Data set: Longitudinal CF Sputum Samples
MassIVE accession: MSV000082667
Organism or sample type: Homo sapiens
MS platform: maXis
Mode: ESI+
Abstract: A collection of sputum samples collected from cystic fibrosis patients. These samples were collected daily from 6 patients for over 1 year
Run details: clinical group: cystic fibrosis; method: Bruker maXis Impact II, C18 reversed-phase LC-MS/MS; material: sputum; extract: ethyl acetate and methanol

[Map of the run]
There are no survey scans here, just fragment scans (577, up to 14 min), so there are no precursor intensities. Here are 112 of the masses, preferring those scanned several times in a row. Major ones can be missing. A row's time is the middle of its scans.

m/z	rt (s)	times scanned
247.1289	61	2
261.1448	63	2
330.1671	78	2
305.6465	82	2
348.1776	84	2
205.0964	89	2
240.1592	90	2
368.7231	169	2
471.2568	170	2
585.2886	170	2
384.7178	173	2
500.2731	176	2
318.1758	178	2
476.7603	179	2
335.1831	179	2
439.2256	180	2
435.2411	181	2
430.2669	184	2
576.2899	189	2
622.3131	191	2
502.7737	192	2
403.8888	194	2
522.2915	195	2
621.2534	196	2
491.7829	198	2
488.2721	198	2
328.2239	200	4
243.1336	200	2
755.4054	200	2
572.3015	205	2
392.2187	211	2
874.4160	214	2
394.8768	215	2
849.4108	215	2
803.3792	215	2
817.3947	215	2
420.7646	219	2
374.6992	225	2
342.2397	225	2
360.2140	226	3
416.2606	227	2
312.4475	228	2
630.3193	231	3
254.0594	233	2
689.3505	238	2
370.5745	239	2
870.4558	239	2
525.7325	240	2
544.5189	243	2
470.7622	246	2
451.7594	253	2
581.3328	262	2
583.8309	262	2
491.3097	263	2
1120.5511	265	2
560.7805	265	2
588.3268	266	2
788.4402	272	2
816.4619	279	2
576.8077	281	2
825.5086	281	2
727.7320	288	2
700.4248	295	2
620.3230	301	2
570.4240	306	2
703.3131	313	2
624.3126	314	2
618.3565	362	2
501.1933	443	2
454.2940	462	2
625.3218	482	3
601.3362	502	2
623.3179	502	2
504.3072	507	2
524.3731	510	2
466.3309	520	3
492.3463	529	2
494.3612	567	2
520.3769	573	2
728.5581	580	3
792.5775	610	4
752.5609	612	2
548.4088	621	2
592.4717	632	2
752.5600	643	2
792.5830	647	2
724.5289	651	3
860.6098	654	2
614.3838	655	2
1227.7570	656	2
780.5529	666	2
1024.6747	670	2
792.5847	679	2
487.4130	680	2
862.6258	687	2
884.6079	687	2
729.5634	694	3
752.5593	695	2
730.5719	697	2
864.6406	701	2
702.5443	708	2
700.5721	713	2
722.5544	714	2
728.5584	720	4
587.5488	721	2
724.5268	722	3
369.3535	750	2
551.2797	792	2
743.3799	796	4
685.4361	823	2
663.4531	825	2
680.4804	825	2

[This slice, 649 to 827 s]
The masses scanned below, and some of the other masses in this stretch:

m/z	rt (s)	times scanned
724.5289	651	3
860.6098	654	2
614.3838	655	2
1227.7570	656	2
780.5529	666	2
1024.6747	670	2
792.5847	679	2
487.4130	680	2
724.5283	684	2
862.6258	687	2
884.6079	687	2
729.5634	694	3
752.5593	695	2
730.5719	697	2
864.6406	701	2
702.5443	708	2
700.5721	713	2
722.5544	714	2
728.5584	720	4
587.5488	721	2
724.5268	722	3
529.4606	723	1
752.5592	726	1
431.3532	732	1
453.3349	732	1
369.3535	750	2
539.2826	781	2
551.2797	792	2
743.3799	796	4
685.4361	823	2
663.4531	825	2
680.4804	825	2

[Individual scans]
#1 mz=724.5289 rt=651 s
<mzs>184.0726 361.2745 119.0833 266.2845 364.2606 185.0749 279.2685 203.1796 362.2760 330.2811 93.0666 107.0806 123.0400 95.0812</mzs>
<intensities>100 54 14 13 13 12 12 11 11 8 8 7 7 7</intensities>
Ion C41H75NO7P+, likely [M+H]+ of C41H74NO7P; structure open. Confidence 0.97. Likely class: Glycerophospholipids.
Annotated peaks: 279.2685: C19H35O+ | 266.2845: C18H36N+ | 203.1796: C15H23+ | 184.0726: C5H15NO4P+

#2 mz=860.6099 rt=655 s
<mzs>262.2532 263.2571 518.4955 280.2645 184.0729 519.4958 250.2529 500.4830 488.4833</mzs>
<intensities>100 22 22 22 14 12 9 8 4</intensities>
Tentative: Hex2Cer 18:2;O2/16:0 (C46H85NO13, [M+H]+). Belongs to dihexosylceramide.
Annotated peaks: 500.4830: C34H62NO+ | 488.4833: C33H62NO+ | 262.2532: C18H32N+ | 250.2529: C17H32N+

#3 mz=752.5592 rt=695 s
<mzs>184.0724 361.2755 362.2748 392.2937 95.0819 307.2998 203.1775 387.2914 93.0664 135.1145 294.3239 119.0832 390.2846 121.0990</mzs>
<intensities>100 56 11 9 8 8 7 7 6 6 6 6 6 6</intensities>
Ion C43H79NO7P+, likely [M+H]+ of C43H78NO7P; structure open. Confidence 0.96. Likely class: Glycerophospholipids.
Annotated peaks: 392.2937: C27H38NO+ | 361.2755: C26H35N+• | 307.2998: C21H39O+ | 203.1775: C15H23+ | 184.0724: C5H15NO4P+

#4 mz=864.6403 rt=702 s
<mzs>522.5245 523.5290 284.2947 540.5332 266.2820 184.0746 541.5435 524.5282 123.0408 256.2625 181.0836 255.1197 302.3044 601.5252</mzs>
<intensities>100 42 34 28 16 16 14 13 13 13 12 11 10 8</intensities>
Ion C46H90NO13+, likely [M+H]+ of C46H89NO13; structure open. Confidence 0.94. Likely class: Sphingolipids.
Annotated peaks: 540.5332: C34H70NO3+ | 522.5245: C34H68NO2+ | 302.3044: C18H40NO2+ | 284.2947: C18H38NO+ | 266.2820: C18H36N+ | 256.2625: C16H34NO+ | 184.0746: C12H10NO+

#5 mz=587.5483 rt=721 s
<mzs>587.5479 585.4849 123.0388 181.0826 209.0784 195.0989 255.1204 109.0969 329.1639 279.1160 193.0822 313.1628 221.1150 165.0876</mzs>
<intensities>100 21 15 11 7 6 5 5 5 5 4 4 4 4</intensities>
Tentative composition C36H72N2NaO2+. This ion alone may not settle the call.

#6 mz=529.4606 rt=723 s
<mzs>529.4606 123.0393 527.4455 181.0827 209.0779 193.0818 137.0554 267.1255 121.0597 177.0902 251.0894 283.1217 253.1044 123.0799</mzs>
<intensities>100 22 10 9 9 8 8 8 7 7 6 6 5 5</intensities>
Tentative composition C33H62NaO3+. This ion alone may not settle the call.

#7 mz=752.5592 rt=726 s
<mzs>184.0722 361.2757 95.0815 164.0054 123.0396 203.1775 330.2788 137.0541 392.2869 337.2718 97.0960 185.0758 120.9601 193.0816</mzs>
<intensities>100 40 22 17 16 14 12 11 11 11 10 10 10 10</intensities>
Tentative composition C41H80NNaO7P+. Confidence 0.59. Likely class: Glycerophospholipids.
Annotated peaks: 361.2757: C26H35N+• | 330.2788: C22H36NO+

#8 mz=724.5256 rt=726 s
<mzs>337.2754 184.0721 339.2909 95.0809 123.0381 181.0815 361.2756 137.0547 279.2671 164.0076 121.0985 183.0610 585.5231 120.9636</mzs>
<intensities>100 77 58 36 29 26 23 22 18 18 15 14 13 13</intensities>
Tentative composition C39H76NNaO7P+. Confidence 0.59.
Annotated peaks: 361.2756: C26H35N+• | 339.2909: C24H37N+• | 337.2754: C24H35N+• | 279.2671: C19H35O+ | 183.0610: C7H12NaO4+ | 164.0076: C2H8NNaO4P+

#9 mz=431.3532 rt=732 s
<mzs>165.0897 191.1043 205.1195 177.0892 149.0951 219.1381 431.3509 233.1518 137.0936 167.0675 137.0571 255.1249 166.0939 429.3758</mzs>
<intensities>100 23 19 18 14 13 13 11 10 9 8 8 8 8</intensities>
Tentative composition C28H47O3+. This scan alone may not settle the call. Confidence 0.77.
Annotated peaks: 431.3509: C28H47O3+ precursor | 233.1518: C15H21O2+ | 219.1381: C14H19O2+ | 165.0897: C10H13O2+ | 149.0951: C10H13O+

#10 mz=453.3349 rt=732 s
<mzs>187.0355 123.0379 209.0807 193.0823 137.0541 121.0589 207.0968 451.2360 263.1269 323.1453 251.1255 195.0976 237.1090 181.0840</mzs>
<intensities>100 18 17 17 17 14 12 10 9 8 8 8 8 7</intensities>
Tentative composition C28H46NaO3+. This ion alone may not settle the call. Confidence 0.71.
Annotated peaks: 195.0976: C9H16NaO3+ | 193.0823: C9H14NaO3+ | 187.0355: C9H8NaO3+ | 181.0840: C8H14NaO3+

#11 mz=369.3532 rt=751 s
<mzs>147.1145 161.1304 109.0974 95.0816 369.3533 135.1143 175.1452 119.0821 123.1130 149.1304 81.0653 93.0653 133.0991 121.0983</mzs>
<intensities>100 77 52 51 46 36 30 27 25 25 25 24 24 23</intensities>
Ion formula C27H45+; adduct and structure open. This scan alone may not settle the call. Much of the strong signal is not assigned to this ion.

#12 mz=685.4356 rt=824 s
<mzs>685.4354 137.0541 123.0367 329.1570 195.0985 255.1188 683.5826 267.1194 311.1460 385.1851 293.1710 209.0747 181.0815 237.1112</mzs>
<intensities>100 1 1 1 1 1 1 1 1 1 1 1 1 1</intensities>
Ion formula C42H63NaO4P+; adduct and structure open. This ion alone may not settle the call.

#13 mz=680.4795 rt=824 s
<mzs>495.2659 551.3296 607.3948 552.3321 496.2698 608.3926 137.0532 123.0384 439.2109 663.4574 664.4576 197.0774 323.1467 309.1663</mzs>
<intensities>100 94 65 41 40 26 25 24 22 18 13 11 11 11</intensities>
Likely Tris(2,4-di-tert-butylphenyl)phosphate, CC(C)(C)c1ccc(OP(=O)(Oc2ccc(C(C)(C)C)cc2C(C)(C)C)Oc2ccc(C(C)(C)C)cc2C(C)(C)C)c(C(C)(C)C)c1 or a close isomer (C42H63O4P, [M+NH4]+). Confidence 0.79. Likely class: Organic phosphoric acids and derivatives.
Ranked candidates for C42H63O4P [M+NH4]+: Tris(2,4-di-tert-butylphenyl)phosphate, CC(C)(C)c1ccc(OP(=O)(Oc2ccc(C(C)(C)C)cc2C(C)(C)C)Oc2ccc(C(C)(C)C)cc2C(C)(C)C)c(C(C)(C)C)c1 0.37 | other 0.63
Annotated peaks: 664.4576: C42H65O4P+• | 551.3296: C34H48O4P+ | 495.2659: C30H40O4P+

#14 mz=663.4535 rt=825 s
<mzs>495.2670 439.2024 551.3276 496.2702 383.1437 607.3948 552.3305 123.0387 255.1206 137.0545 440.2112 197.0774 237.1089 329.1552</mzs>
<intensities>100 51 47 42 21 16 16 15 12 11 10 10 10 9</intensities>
Comes out with scan 13, and the two masses fit one molecule, C42H63O4P, as [M+NH4]+ there and [M+H]+ here. Likely Tris(2,4-di-tert-butylphenyl)phosphate, CC(C)(C)c1ccc(OP(=O)(Oc2ccc(C(C)(C)C)cc2C(C)(C)C)Oc2ccc(C(C)(C)C)cc2C(C)(C)C)c(C(C)(C)C)c1 or a close isomer (C42H63O4P, [M+H]+). Confidence 0.70. Likely class: Organic phosphoric acids and derivatives.
Ranked candidates for C42H63O4P [M+H]+: Tris(2,4-di-tert-butylphenyl)phosphate, CC(C)(C)c1ccc(OP(=O)(Oc2ccc(C(C)(C)C)cc2C(C)(C)C)Oc2ccc(C(C)(C)C)cc2C(C)(C)C)c(C(C)(C)C)c1 0.39 | other 0.61
Annotated peaks: 551.3276: C34H48O4P+ | 495.2670: C30H40O4P+ | 440.2112: C26H33O4P+• | 439.2024: C26H32O4P+

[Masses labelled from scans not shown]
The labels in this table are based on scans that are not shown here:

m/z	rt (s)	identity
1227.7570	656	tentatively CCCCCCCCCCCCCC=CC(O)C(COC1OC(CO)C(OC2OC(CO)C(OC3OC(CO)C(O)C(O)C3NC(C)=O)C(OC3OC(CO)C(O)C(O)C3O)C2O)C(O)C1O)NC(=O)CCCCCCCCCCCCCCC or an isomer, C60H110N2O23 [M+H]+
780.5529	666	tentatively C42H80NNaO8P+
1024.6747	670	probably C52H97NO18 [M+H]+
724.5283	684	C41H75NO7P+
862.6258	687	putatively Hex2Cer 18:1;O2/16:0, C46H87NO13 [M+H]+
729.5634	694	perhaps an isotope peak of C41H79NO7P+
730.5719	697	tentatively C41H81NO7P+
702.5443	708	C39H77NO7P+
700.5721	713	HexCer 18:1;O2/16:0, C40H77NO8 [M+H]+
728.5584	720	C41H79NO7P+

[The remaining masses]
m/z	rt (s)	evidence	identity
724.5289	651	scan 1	probably C41H74NO7P [M+H]+
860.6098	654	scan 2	tentatively Hex2Cer 18:2;O2/16:0 or an isomer, C46H85NO13 [M+H]+
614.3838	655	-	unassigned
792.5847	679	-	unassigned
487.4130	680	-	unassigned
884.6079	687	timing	probably [M+Na]+ of the molecule that gives 862.6258 (putatively Hex2Cer 18:1;O2/16:0)
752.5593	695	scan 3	probably C43H78NO7P [M+H]+
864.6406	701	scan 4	probably C46H89NO13 [M+H]+
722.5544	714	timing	probably [M+Na]+ of the molecule that gives 700.5721 (HexCer 18:1;O2/16:0)
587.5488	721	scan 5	tentatively C36H72N2NaO2+
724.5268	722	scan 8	tentatively C39H76NNaO7P+
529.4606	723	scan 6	tentatively C33H62NaO3+
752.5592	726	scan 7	tentatively C41H80NNaO7P+
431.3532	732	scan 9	tentatively C28H47O3+
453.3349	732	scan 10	tentatively C28H46NaO3+
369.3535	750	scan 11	probably C27H45+ (the spectrum may be mixed)
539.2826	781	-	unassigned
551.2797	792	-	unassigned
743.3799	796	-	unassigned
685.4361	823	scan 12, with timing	probably [M+Na]+ of the molecule that gives 663.4531 (likely Tris(2,4-di-tert-butylphenyl)phosphate or an isomer), usually a lab contaminant
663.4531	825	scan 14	likely Tris(2,4-di-tert-butylphenyl)phosphate or an isomer, C42H63O4P [M+H]+, usually a lab contaminant
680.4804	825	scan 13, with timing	probably [M+NH4]+ of the molecule that gives 663.4531 (likely Tris(2,4-di-tert-butylphenyl)phosphate or an isomer), usually a lab contaminant

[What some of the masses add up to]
- At 687 s, 2 masses probably come from one molecule, putatively Hex2Cer 18:1;O2/16:0 (C46H87NO13): 862.6258 [M+H]+ and 884.6079 [M+Na]+.
- At 713 s, 2 masses probably come from one molecule, HexCer 18:1;O2/16:0 (C40H77NO8): 700.5721 [M+H]+ and 722.5544 [M+Na]+.
- At 825 s, 3 masses probably come from one molecule, likely Tris(2,4-di-tert-butylphenyl)phosphate or an isomer (C42H63O4P), usually a lab contaminant: 663.4531 [M+H]+, 685.4361 [M+Na]+ and 680.4804 [M+NH4]+.